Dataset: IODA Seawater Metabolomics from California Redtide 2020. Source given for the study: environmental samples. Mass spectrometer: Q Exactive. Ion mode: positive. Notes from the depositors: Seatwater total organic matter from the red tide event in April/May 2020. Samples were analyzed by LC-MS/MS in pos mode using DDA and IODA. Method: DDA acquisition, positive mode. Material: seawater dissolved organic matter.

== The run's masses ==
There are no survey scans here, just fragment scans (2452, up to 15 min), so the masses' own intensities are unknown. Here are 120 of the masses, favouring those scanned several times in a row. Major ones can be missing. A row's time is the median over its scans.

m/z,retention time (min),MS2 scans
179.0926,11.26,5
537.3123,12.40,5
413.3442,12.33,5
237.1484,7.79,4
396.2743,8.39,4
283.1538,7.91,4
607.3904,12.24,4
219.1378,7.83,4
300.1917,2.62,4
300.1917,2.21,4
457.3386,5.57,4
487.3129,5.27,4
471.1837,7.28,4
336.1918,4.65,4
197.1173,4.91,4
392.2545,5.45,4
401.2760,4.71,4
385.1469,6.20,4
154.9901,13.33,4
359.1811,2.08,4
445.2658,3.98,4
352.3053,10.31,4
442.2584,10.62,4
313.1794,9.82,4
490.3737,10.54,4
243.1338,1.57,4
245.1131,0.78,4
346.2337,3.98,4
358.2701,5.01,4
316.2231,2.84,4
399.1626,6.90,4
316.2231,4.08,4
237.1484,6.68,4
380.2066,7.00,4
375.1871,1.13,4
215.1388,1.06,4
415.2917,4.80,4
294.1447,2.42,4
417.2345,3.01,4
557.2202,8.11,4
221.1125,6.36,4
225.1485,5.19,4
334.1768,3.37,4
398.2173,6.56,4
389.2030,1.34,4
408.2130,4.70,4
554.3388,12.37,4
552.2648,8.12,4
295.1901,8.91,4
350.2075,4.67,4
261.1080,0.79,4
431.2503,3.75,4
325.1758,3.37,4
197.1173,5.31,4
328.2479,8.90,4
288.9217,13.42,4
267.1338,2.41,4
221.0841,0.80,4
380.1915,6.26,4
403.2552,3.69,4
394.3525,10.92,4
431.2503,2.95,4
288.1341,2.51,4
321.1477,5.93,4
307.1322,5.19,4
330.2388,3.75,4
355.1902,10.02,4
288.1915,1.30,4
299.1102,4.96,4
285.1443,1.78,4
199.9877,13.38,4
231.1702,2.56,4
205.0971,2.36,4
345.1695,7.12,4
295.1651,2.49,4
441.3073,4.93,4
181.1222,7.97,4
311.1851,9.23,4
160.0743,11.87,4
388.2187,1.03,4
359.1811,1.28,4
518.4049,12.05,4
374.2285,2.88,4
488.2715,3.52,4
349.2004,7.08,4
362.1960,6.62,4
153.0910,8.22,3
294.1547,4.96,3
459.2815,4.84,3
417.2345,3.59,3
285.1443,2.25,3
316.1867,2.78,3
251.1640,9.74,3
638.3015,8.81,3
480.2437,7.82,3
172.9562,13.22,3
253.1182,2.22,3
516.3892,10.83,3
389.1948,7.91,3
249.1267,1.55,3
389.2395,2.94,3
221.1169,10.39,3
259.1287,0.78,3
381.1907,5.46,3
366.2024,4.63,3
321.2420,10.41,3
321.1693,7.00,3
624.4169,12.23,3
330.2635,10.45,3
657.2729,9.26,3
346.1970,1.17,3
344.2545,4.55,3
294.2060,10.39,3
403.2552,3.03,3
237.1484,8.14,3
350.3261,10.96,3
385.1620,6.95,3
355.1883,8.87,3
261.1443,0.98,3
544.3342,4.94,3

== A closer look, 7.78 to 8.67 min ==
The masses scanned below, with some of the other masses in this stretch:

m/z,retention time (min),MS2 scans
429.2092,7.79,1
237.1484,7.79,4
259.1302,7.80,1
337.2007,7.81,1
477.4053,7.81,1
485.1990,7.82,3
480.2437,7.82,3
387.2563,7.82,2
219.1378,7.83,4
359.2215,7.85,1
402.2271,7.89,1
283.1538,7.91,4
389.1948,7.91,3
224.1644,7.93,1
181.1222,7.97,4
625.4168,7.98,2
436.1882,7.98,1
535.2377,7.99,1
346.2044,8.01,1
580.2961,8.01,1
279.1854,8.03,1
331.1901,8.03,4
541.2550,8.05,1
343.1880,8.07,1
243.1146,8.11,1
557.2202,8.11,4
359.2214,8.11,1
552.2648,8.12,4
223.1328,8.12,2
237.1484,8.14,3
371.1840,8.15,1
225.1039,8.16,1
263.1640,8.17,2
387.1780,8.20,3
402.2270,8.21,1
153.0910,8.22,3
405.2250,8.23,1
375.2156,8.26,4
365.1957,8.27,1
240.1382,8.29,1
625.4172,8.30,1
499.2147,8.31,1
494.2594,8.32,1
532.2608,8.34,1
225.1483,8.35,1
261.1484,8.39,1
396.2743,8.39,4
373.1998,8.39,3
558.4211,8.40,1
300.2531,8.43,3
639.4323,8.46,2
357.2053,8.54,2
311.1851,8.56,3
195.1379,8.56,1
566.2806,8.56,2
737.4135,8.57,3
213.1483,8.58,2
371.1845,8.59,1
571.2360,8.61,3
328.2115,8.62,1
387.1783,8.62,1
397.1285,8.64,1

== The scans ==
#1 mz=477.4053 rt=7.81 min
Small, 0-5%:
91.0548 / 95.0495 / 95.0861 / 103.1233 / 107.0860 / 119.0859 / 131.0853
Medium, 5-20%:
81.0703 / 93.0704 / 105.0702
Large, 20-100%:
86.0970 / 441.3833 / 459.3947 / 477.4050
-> C29H53N2O3+; most likely C29H52N2O3 as [M+H]+. No structure assigned. Likely class: Steroids and steroid derivatives.
Assigned peaks:
81.0703: C6H9+
86.0970: C5H12N+
91.0548: C7H7+
93.0704: C7H9+
95.0495: C6H7O+
95.0861: C7H11+
103.1233: C5H15N2+
105.0702: C8H9+
107.0860: C8H11+
119.0859: C9H11+
131.0853: C10H11+
441.3833: C29H49N2O+ (loss of 2 H2O)
459.3947: C29H51N2O2+ (loss of H2O)
477.4050: C29H53N2O3+ (precursor)
Candidates for C29H52N2O3 [M+H]+, with the chance of each:
0.19 CC(CCC(=O)NCCCCCN)C1CCC2C3CC(O)C4CC(O)CCC4(C)C3CCC12C (in silico)
0.81 something else

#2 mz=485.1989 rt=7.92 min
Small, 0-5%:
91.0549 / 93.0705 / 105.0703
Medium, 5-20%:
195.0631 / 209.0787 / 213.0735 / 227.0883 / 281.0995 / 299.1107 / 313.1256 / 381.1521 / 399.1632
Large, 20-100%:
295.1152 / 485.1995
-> C21H34NaO11+; most likely C21H34O11 as [M+Na]+. No structure assigned. Likely class: Carboxylic acids and derivatives.
Assigned peaks:
91.0549: C7H7+
93.0705: C7H9+
105.0703: C8H9+
195.0631: C8H12NaO4+
209.0787: C9H14NaO4+
213.0735: C8H14NaO5+
227.0883: C9H16NaO5+
281.0995: C12H18NaO6+
295.1152: C13H20NaO6+
299.1107: C12H20NaO7+
313.1256: C13H22NaO7+
381.1521: C17H26NaO8+
399.1632: C17H28NaO9+ (loss of C4H6O2)
485.1995: C21H34NaO11+ (precursor)
Candidates for C21H34O11 [M+Na]+, with the chance of each:
0.13 COC(=O)CC(C)OC(=O)CC(C)OC(=O)CC(C)OC(=O)CC(C)OC(=O)CC(C)O (in silico)
0.87 something else

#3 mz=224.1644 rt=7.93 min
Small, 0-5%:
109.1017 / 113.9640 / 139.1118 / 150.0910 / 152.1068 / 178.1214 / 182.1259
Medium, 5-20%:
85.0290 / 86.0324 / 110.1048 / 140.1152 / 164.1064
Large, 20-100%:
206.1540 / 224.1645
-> The ion is C13H22NO2+.
Assigned peaks:
85.0290: C4H5O2+
109.1017: C8H13+
139.1118: C9H15O+ (loss of C4H7NO)
150.0910: C9H12NO+ (loss of C4H10O)
152.1068: C9H14NO+ (loss of C4H8O)
164.1064: C10H14NO+ (loss of C3H8O)
206.1540: C13H20NO+ (loss of H2O)
224.1645: C13H22NO2+ (precursor)

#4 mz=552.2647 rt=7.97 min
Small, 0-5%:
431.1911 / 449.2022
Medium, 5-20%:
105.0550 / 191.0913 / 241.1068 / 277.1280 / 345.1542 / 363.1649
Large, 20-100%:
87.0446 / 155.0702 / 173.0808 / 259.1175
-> Likely CC(O)CC(=O)OC(C)CC(=O)OC(C)CC(=O)OC(C)CC(=O)OC(C)CC(=O)OC(C)CC(=O)O (C24H38O13, [M+NH4]+). Likely class: Carboxylic acids and derivatives.
Assigned peaks:
87.0446: C4H7O2+
105.0550: C4H9O3+
155.0702: C8H11O3+
173.0808: C8H13O4+
191.0913: C8H15O5+
241.1068: C12H17O5+
259.1175: C12H19O6+
277.1280: C12H21O7+
345.1542: C16H25O8+
363.1649: C16H27O9+
Candidates for C24H38O13 [M+NH4]+, with the chance of each:
0.76 CC(O)CC(=O)OC(C)CC(=O)OC(C)CC(=O)OC(C)CC(=O)OC(C)CC(=O)OC(C)CC(=O)O
0.24 something else

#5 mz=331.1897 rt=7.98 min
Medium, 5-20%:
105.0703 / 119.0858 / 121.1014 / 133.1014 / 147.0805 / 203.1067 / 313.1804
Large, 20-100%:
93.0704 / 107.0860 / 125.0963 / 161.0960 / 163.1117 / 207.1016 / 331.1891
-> The ion is C20H27O4+.
Assigned peaks:
93.0704: C7H9+
105.0703: C8H9+
107.0860: C8H11+
119.0858: C9H11+
121.1014: C9H13+
125.0963: C8H13O+
133.1014: C10H13+
147.0805: C10H11O+
161.0960: C11H13O+
163.1117: C11H15O+
203.1067: C13H15O2+
207.1016: C12H15O3+
313.1804: C20H25O3+ (loss of H2O)
331.1891: C20H27O4+ (precursor)

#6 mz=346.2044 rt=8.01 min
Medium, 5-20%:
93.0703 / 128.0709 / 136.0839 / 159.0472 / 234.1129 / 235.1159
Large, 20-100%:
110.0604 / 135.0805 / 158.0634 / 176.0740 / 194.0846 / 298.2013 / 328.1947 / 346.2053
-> Best ion formula, uncertain: C17H32NO4S+.
Assigned peaks:
93.0703: C7H9+
110.0604: C6H8NO+
128.0709: C6H10NO2+
135.0805: C9H11O+
158.0634: C7H12NOS+
159.0472: C7H11O2S+
176.0740: C7H14NO2S+
194.0846: C7H16NO3S+
235.1159: C14H19OS+
298.2013: C16H28NO4+ (loss of CH4S)
328.1947: C17H30NO3S+ (loss of H2O)
346.2053: C17H32NO4S+ (precursor)

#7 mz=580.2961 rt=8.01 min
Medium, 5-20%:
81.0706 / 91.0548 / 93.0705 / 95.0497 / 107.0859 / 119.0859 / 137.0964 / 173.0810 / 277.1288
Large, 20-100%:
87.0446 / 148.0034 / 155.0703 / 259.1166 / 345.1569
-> The ion is C26H46NO13+.
Assigned peaks:
81.0706: C6H9+
87.0446: C4H7O2+
91.0548: C7H7+
93.0705: C7H9+
95.0497: C6H7O+
107.0859: C8H11+
119.0859: C9H11+
137.0964: C9H13O+
155.0703: C8H11O3+
173.0810: C8H13O4+
277.1288: C12H21O7+

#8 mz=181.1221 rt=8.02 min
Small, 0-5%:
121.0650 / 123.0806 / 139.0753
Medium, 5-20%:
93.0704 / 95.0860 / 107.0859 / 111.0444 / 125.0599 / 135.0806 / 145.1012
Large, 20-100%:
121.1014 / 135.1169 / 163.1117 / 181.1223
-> Tentative: Dihydroactinidiolide (C11H16O2, [M+H]+), C1CCC2(C)OC(=O)C=C2C1(C)C, or a close isomer.
Assigned peaks:
93.0704: C7H9+ (loss of C4H8O2)
95.0860: C7H11+ (loss of C4H6O2)
107.0859: C8H11+ (loss of C3H6O2)
111.0444: C6H7O2+ (loss of C5H10)
121.0650: C8H9O+ (loss of C3H8O)
121.1014: C9H13+ (loss of C2H4O2)
123.0806: C8H11O+ (loss of C3H6O)
125.0599: C7H9O2+ (loss of C4H8)
135.1169: C10H15+ (loss of CH2O2)
139.0753: C8H11O2+ (loss of C3H6)
145.1012: C11H13+ (loss of 2 H2O)
163.1117: C11H15O+ (loss of H2O)
181.1223: C11H17O2+ (precursor)

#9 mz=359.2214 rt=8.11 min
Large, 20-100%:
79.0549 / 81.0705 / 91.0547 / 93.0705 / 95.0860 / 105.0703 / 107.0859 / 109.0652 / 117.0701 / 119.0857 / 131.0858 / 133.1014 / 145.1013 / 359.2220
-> C22H31O4+; most likely C22H30O4 as [M+H]+. No structure assigned.
Assigned peaks:
79.0549: C6H7+
81.0705: C6H9+
91.0547: C7H7+
93.0705: C7H9+
95.0860: C7H11+
105.0703: C8H9+
107.0859: C8H11+
109.0652: C7H9O+
117.0701: C9H9+
119.0857: C9H11+
131.0858: C10H11+
133.1014: C10H13+
145.1013: C11H13+
359.2220: C22H31O4+ (precursor)
Candidates for C22H30O4 [M+H]+, with the chance of each:
0.24 Canrenoic acid, CC12CCC(=O)C=C1C=CC1C2CCC2(C)C1CCC2(O)CCC(=O)O
0.04 13-epi-13-J4-NeuroP, CCC1C(=O)C=CC1C=CC(O)CC=CCC=CCC=CCCC(=O)O
0.72 something else

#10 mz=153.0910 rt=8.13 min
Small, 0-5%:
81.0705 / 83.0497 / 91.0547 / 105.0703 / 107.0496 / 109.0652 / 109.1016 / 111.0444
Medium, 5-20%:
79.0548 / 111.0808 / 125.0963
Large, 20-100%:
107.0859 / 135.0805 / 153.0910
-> The ion is C9H13O2+.
Assigned peaks:
79.0548: C6H7+ (loss of C3H6O2)
81.0705: C6H9+ (loss of C3H4O2)
83.0497: C5H7O+ (loss of C4H6O)
91.0547: C7H7+ (loss of C2H6O2)
105.0703: C8H9+ (loss of CH4O2)
107.0496: C7H7O+ (loss of C2H6O)
107.0859: C8H11+ (loss of CH2O2)
109.0652: C7H9O+ (loss of C2H4O)
109.1016: C8H13+ (loss of CO2)
111.0444: C6H7O2+ (loss of C3H6)
111.0808: C7H11O+ (loss of C2H2O)
125.0963: C8H13O+ (loss of CO)
135.0805: C9H11O+ (loss of H2O)
153.0910: C9H13O2+ (precursor)

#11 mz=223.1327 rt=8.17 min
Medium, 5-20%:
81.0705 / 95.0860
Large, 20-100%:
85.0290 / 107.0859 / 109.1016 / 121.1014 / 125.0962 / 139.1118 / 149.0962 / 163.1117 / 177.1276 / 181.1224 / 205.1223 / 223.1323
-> The ion is C13H19O3+.
Assigned peaks:
81.0705: C6H9+
85.0290: C4H5O2+
95.0860: C7H11+
107.0859: C8H11+
109.1016: C8H13+
121.1014: C9H13+
125.0962: C8H13O+ (loss of C5H6O2)
139.1118: C9H15O+ (loss of C4H4O2)
149.0962: C10H13O+ (loss of C3H6O2)
163.1117: C11H15O+ (loss of C2H4O2)
177.1276: C12H17O+ (loss of CH2O2)
181.1224: C11H17O2+ (loss of C2H2O)
205.1223: C13H17O2+ (loss of H2O)
223.1323: C13H19O3+ (precursor)

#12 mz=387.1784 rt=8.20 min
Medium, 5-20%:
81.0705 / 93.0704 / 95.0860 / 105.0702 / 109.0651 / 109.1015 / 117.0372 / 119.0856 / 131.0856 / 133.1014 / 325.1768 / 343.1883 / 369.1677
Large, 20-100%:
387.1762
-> C20H28NaO6+; most likely C20H28O6 as [M+Na]+. No structure assigned. This scan alone may not settle the call.
Assigned peaks:
81.0705: C6H9+
93.0704: C7H9+
95.0860: C7H11+
105.0702: C8H9+
109.0651: C7H9O+
109.1015: C8H13+
119.0856: C9H11+
131.0856: C10H11+
133.1014: C10H13+
325.1768: C19H26NaO3+ (loss of CH2O3)
343.1883: C19H28NaO4+ (loss of CO2)
369.1677: C20H26NaO5+ (loss of H2O)
387.1762: C20H28NaO6+ (precursor)

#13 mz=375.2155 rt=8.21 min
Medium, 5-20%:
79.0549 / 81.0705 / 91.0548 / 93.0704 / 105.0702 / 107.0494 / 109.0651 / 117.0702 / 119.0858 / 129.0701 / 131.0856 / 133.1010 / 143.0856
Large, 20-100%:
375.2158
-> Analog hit: Bufarenogin | CC12CCC(O)CC1CCC1C2C(=O)C(O)C2(C)C(c3ccc(=O)oc3)CCC12O | [M+H]+ | delta -42.0106 | -C2H2O. Ion C22H31O5+, neutral C22H30O5. The link is tentative.
Assigned peaks:
79.0549: C6H7+
81.0705: C6H9+
91.0548: C7H7+
93.0704: C7H9+
105.0702: C8H9+
107.0494: C7H7O+
109.0651: C7H9O+
117.0702: C9H9+
119.0858: C9H11+
129.0701: C10H9+
131.0856: C10H11+
133.1010: C10H13+
143.0856: C11H11+
375.2158: C22H31O5+ (precursor)

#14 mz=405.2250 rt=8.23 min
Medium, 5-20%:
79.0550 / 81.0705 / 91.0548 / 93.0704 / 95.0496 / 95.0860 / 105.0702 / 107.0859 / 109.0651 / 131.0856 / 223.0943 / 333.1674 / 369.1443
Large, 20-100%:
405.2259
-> Best ion formula, uncertain: C21H34NaO6+. Another ion of the same compound would help confirm this.
Assigned peaks:
79.0550: C6H7+
81.0705: C6H9+
91.0548: C7H7+
93.0704: C7H9+
95.0496: C6H7O+
95.0860: C7H11+
105.0702: C8H9+
107.0859: C8H11+
109.0651: C7H9O+
131.0856: C10H11+
223.0943: C10H16NaO4+
333.1674: C17H26NaO5+ (loss of C4H8O)
405.2259: C21H34NaO6+ (precursor)

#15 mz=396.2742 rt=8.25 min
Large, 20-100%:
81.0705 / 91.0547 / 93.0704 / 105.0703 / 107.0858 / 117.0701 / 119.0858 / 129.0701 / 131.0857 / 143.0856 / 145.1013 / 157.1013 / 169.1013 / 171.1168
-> The ion is C22H38NO5+.
Assigned peaks:
81.0705: C6H9+
91.0547: C7H7+
93.0704: C7H9+
105.0703: C8H9+
107.0858: C8H11+
117.0701: C9H9+
119.0858: C9H11+
129.0701: C10H9+
131.0857: C10H11+
143.0856: C11H11+
145.1013: C11H13+
157.1013: C12H13+
169.1013: C13H13+
171.1168: C13H15+

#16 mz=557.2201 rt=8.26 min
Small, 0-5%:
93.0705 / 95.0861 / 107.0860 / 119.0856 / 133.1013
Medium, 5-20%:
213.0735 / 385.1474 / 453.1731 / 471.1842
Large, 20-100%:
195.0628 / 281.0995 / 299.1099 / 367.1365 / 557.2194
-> This mass peaks at the same time as that of scan 4, and the two masses fit one molecule, C24H38O13, as [M+NH4]+ there and [M+Na]+ here. Likely CC(O)CC(=O)OC(C)CC(=O)OC(C)CC(=O)OC(C)CC(=O)OC(C)CC(=O)OC(C)CC(=O)O (C24H38O13, [M+Na]+).
Assigned peaks:
93.0705: C7H9+
95.0861: C7H11+
107.0860: C8H11+
119.0856: C9H11+
133.1013: C10H13+
195.0628: C8H12NaO4+
213.0735: C8H14NaO5+
281.0995: C12H18NaO6+
299.1099: C12H20NaO7+
367.1365: C16H24NaO8+
385.1474: C16H26NaO9+
453.1731: C20H30NaO10+
471.1842: C20H32NaO11+ (loss of C4H6O2)
557.2194: C24H38NaO13+ (precursor)
Candidates for C24H38O13 [M+Na]+, with the chance of each:
0.76 CC(O)CC(=O)OC(C)CC(=O)OC(C)CC(=O)OC(C)CC(=O)OC(C)CC(=O)OC(C)CC(=O)O
0.24 something else

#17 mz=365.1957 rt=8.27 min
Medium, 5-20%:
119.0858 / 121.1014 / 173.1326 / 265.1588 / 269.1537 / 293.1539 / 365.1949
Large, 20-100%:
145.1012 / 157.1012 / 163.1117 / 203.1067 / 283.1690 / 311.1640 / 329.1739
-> C20H29O6+; most likely C20H28O6 as [M+H]+. No structure assigned.
Assigned peaks:
119.0858: C9H11+
121.1014: C9H13+
145.1012: C11H13+
157.1012: C12H13+
163.1117: C11H15O+
173.1326: C13H17+
203.1067: C13H15O2+
265.1588: C19H21O+
269.1537: C18H21O2+
283.1690: C19H23O2+
293.1539: C20H21O2+
311.1640: C20H23O3+ (loss of 3 H2O)
365.1949: C20H29O6+ (precursor)

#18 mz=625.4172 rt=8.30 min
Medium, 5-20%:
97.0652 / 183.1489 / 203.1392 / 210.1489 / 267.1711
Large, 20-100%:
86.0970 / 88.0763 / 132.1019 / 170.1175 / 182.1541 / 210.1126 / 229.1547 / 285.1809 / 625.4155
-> C32H57N4O8+; most likely C32H56N4O8 as [M+H]+. No structure assigned.
Assigned peaks:
86.0970: C5H12N+
88.0763: C4H10NO+
97.0652: C6H9O+
132.1019: C6H14NO2+
170.1175: C9H16NO2+
182.1541: C11H20NO+
183.1489: C10H19N2O+
203.1392: C9H19N2O3+
210.1126: C11H16NO3+
210.1489: C12H20NO2+
229.1547: C11H21N2O3+
267.1711: C14H23N2O3+
285.1809: C14H25N2O4+
625.4155: C32H57N4O8+ (precursor)

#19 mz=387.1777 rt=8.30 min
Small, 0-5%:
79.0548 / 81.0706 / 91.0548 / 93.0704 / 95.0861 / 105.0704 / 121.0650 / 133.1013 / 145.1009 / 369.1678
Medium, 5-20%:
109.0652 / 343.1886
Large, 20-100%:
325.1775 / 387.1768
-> C20H28NaO6+; most likely C20H28O6 as [M+Na]+. No structure assigned.
Assigned peaks:
79.0548: C6H7+
81.0706: C6H9+
91.0548: C7H7+
93.0704: C7H9+
95.0861: C7H11+
105.0704: C8H9+
109.0652: C7H9O+
121.0650: C8H9O+
133.1013: C10H13+
145.1009: C11H13+
325.1775: C19H26NaO3+ (loss of CH2O3)
343.1886: C19H28NaO4+ (loss of CO2)
369.1678: C20H26NaO5+ (loss of H2O)
387.1768: C20H28NaO6+ (precursor)

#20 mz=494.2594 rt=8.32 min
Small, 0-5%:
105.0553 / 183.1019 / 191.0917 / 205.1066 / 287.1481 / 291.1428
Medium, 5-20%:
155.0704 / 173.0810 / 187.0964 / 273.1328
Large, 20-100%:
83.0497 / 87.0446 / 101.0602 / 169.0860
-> C22H40NO11+; most likely C22H36O11 as [M+NH4]+. No structure assigned. Likely class: Carboxylic acids and derivatives.
Assigned peaks:
83.0497: C5H7O+
87.0446: C4H7O2+
101.0602: C5H9O2+
105.0553: C4H9O3+
155.0704: C8H11O3+
169.0860: C9H13O3+
173.0810: C8H13O4+
183.1019: C10H15O3+
187.0964: C9H15O4+
205.1066: C9H17O5+
273.1328: C13H21O6+

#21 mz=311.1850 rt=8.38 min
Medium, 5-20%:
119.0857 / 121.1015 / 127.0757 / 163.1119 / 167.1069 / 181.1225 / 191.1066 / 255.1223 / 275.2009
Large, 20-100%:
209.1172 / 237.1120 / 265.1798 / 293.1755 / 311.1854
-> The ion is C17H27O5+.
Assigned peaks:
119.0857: C9H11+
121.1015: C9H13+
127.0757: C7H11O2+
163.1119: C11H15O+
167.1069: C10H15O2+
181.1225: C11H17O2+
191.1066: C12H15O2+
209.1172: C12H17O3+
237.1120: C13H17O4+ (loss of C4H10O)
255.1223: C13H19O5+ (loss of C4H8)
265.1798: C16H25O3+ (loss of CH2O2)
293.1755: C17H25O4+ (loss of H2O)
311.1854: C17H27O5+ (precursor)

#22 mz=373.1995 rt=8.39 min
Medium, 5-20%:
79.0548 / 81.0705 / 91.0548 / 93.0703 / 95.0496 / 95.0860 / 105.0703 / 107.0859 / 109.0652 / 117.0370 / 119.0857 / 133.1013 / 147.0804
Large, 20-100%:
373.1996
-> Level 3: related to the [M+H]+ ion of Canrenoic acid, CC12CCC(=O)C=C1C=CC1C2CCC2(C)C1CCC2(O)CCC(=O)O, with +O -H2 (+13.9793 Da). That gives C22H28O5 ([M+H]+). Treat the relationship as a lead only.
Assigned peaks:
79.0548: C6H7+
81.0705: C6H9+
91.0548: C7H7+
93.0703: C7H9+
95.0496: C6H7O+
95.0860: C7H11+
105.0703: C8H9+
107.0859: C8H11+
109.0652: C7H9O+
119.0857: C9H11+
133.1013: C10H13+
147.0804: C10H11O+
373.1996: C22H29O5+ (precursor)

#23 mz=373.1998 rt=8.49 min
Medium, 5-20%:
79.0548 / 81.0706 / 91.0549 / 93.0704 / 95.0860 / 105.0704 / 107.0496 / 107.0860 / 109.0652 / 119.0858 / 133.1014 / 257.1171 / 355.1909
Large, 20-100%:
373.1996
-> Best ion formula, uncertain: C22H29O5+.
Assigned peaks:
79.0548: C6H7+
81.0706: C6H9+
91.0549: C7H7+
93.0704: C7H9+
95.0860: C7H11+
105.0704: C8H9+
107.0496: C7H7O+
107.0860: C8H11+
109.0652: C7H9O+
119.0858: C9H11+
133.1014: C10H13+
257.1171: C16H17O3+
355.1909: C22H27O4+ (loss of H2O)
373.1996: C22H29O5+ (precursor)

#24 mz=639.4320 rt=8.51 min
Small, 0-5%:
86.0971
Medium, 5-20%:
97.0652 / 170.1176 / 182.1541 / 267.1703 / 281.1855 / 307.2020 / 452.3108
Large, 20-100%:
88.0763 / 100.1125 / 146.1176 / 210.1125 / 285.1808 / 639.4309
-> C33H59N4O8+; most likely C33H58N4O8 as [M+H]+. No structure assigned. Likely class: Peptidomimetics.
Assigned peaks:
86.0971: C5H12N+
88.0763: C4H10NO+
97.0652: C6H9O+
100.1125: C6H14N+
146.1176: C7H16NO2+
170.1176: C9H16NO2+
182.1541: C11H20NO+
210.1125: C11H16NO3+
267.1703: C14H23N2O3+
281.1855: C15H25N2O3+
285.1808: C14H25N2O4+
307.2020: C17H27N2O3+
639.4309: C33H59N4O8+ (precursor)

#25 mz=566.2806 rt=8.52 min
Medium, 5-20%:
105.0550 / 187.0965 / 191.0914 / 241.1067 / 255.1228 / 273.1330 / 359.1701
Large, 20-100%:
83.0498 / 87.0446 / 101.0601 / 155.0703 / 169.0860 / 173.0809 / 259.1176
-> C25H44NO13+; most likely C25H40O13 as [M+NH4]+. No structure assigned. Likely class: Carboxylic acids and derivatives.
Assigned peaks:
83.0498: C5H7O+
87.0446: C4H7O2+
101.0601: C5H9O2+
105.0550: C4H9O3+
155.0703: C8H11O3+
169.0860: C9H13O3+
173.0809: C8H13O4+
187.0965: C9H15O4+
191.0914: C8H15O5+
241.1067: C12H17O5+
255.1228: C13H19O5+
259.1176: C12H19O6+
273.1330: C13H21O6+
359.1701: C17H27O8+

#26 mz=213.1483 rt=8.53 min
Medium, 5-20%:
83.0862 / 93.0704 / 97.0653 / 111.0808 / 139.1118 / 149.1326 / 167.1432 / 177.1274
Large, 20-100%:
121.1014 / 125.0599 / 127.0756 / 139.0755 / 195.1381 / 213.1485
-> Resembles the [M+H-H2O]+ spectrum of 3-hydroxylauric acid (CCCCCCCCCC(O)CC(=O)O, m/z 199.1693); the precursor differs by +O -H2. That gives C12H21O3+. Treat the relationship as a lead only.
Assigned peaks:
83.0862: C6H11+
93.0704: C7H9+
97.0653: C6H9O+
111.0808: C7H11O+
121.1014: C9H13+ (loss of C3H8O3)
125.0599: C7H9O2+ (loss of C5H12O)
127.0756: C7H11O2+ (loss of C5H10O)
139.0755: C8H11O2+ (loss of C4H10O)
139.1118: C9H15O+ (loss of C3H6O2)
177.1274: C12H17O+ (loss of 2 H2O)
195.1381: C12H19O2+ (loss of H2O)
213.1485: C12H21O3+ (precursor)

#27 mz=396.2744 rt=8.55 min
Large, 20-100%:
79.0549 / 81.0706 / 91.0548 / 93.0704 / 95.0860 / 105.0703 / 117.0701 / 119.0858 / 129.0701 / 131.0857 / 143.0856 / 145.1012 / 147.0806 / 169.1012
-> C22H38NO5+; most likely C22H34O5 as [M+NH4]+. No structure assigned.
Assigned peaks:
79.0549: C6H7+
81.0706: C6H9+
91.0548: C7H7+
93.0704: C7H9+
95.0860: C7H11+
105.0703: C8H9+
117.0701: C9H9+
119.0858: C9H11+
129.0701: C10H9+
131.0857: C10H11+
143.0856: C11H11+
145.1012: C11H13+
147.0806: C10H11O+
169.1012: C13H13+

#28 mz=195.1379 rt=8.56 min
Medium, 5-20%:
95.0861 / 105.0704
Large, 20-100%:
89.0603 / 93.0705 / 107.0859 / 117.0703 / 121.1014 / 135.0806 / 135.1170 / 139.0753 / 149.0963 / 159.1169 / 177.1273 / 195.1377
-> The ion is C12H19O2+.
Assigned peaks:
93.0705: C7H9+
95.0861: C7H11+
105.0704: C8H9+ (loss of C4H10O2)
107.0859: C8H11+ (loss of C4H8O2)
117.0703: C9H9+
121.1014: C9H13+ (loss of C3H6O2)
135.0806: C9H11O+ (loss of C3H8O)
135.1170: C10H15+ (loss of C2H4O2)
139.0753: C8H11O2+ (loss of C4H8)
149.0963: C10H13O+ (loss of C2H6O)
159.1169: C12H15+ (loss of 2 H2O)
177.1273: C12H17O+ (loss of H2O)
195.1377: C12H19O2+ (precursor)

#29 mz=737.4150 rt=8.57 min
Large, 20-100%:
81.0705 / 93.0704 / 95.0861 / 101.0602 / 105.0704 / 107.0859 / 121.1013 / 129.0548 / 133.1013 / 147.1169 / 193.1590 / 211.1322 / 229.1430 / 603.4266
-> By mass alone: 147.1169 C11H15+, 133.1013 C10H13+, 129.0548 C6H9O3+, 121.1013 C9H13+, 107.0859 C8H11+, 105.0704 C8H9+, 101.0602 C5H9O2+, 95.0861 C7H11+, 93.0704 C7H9+, 81.0705 C6H9+. Formula: undetermined. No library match.

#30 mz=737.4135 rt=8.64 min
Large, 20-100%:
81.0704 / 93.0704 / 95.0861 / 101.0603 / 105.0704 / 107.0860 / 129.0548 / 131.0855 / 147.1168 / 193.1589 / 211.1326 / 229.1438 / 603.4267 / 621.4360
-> By mass alone: 147.1168 C11H15+, 131.0855 C10H11+, 129.0548 C6H9O3+, 107.0860 C8H11+, 105.0704 C8H9+, 101.0603 C5H9O2+, 95.0861 C7H11+, 93.0704 C7H9+, 81.0704 C6H9+. Formula: undetermined. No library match.

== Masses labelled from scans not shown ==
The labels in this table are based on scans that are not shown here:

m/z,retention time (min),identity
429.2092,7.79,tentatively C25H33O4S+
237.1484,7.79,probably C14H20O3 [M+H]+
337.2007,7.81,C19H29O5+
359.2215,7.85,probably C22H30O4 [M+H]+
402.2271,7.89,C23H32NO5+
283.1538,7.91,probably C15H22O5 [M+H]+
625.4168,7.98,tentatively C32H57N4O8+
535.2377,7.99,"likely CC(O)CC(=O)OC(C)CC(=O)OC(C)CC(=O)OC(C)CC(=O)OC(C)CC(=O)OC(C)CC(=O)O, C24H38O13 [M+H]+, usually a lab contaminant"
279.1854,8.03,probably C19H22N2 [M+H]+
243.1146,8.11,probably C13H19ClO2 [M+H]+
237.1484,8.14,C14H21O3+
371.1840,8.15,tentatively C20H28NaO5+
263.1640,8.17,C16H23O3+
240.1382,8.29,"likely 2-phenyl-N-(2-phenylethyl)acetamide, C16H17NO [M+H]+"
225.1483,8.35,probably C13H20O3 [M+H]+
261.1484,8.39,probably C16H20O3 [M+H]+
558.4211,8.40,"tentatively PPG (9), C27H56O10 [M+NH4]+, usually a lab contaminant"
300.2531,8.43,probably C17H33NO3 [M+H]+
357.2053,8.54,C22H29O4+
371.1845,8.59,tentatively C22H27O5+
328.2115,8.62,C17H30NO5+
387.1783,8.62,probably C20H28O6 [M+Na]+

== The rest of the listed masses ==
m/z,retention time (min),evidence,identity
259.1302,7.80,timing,probably [M+Na]+ of the molecule that gives 237.1484 (C14H20O3)
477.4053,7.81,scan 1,probably C29H52N2O3 [M+H]+
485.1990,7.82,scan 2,probably C21H34O11 [M+Na]+
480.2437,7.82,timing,probably [M+NH4]+ of the molecule that gives 485.1990 (C21H34O11)
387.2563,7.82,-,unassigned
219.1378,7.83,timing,probably [M+H-H2O]+ of the molecule that gives 237.1484 (C14H20O3)
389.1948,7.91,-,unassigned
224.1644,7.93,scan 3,C13H22NO2+
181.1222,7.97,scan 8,"tentatively Dihydroactinidiolide or an isomer, C11H16O2 [M+H]+"
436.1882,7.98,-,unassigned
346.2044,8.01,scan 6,tentatively C17H32NO4S+
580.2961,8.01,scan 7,C26H46NO13+
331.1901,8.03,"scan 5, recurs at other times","C20H27O4+ (perhaps background, or a peak's tail)"
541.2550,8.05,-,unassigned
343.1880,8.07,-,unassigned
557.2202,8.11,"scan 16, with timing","probably [M+Na]+ of the molecule that gives 552.2648 (C24H38O13), usually a lab contaminant"
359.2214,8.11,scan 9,probably C22H30O4 [M+H]+
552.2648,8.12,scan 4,"likely CC(O)CC(=O)OC(C)CC(=O)OC(C)CC(=O)OC(C)CC(=O)OC(C)CC(=O)OC(C)CC(=O)O, C24H38O13 [M+NH4]+, usually a lab contaminant"
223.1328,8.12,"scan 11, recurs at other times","C13H19O3+ (perhaps background, or a peak's tail)"
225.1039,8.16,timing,probably [M+H-H2O]+ of the molecule that gives 243.1146 (C13H19ClO2)
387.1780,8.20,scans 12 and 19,probably C20H28O6 [M+Na]+
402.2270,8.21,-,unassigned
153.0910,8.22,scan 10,C9H13O2+
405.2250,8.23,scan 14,tentatively C21H34NaO6+
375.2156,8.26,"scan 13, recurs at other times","probably C22H30O5 [M+H]+ (perhaps background, or a peak's tail)"
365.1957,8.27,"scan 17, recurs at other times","probably C20H28O6 [M+H]+ (perhaps background, or a peak's tail)"
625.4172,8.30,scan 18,probably C32H56N4O8 [M+H]+
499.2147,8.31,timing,probably [M+Na]+ of the molecule that gives 494.2594 (C22H36O11)
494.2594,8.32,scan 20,probably C22H36O11 [M+NH4]+
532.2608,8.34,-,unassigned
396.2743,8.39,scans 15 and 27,probably C22H34O5 [M+NH4]+
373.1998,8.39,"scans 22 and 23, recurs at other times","probably C22H28O5 [M+H]+ (perhaps background, or a peak's tail)"
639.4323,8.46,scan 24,probably C33H58N4O8 [M+H]+
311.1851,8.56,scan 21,C17H27O5+
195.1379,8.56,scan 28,C12H19O2+
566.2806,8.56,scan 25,probably C25H40O13 [M+NH4]+
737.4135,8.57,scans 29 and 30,unassigned
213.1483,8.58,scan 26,C12H21O3+
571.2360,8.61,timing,probably [M+Na]+ of the molecule that gives 566.2806 (C25H40O13)
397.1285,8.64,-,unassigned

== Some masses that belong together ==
- At 7.79 min, 3 masses probably come from one molecule, C14H20O3: 237.1484 [M+H]+, 259.1302 [M+Na]+ and 219.1378 [M+H-H2O]+.
- At 7.82 min, 2 masses probably come from one molecule, C21H34O11: 485.1990 [M+Na]+ and 480.2437 [M+NH4]+.
- At 8.11 min, 2 masses probably come from one molecule, C13H19ClO2: 243.1146 [M+H]+ and 225.1039 [M+H-H2O]+.
- At 8.12 min, 2 masses probably come from one molecule, likely CC(O)CC(=O)OC(C)CC(=O)OC(C)CC(=O)OC(C)CC(=O)OC(C)CC(=O)OC(C)CC(=O)O (C24H38O13), usually a lab contaminant: 552.2648 [M+NH4]+ and 557.2202 [M+Na]+.
- At 8.32 min, 2 masses probably come from one molecule, C22H36O11: 494.2594 [M+NH4]+ and 499.2147 [M+Na]+.
- At 8.56 min, 2 masses probably come from one molecule, C25H40O13: 566.2806 [M+NH4]+ and 571.2360 [M+Na]+.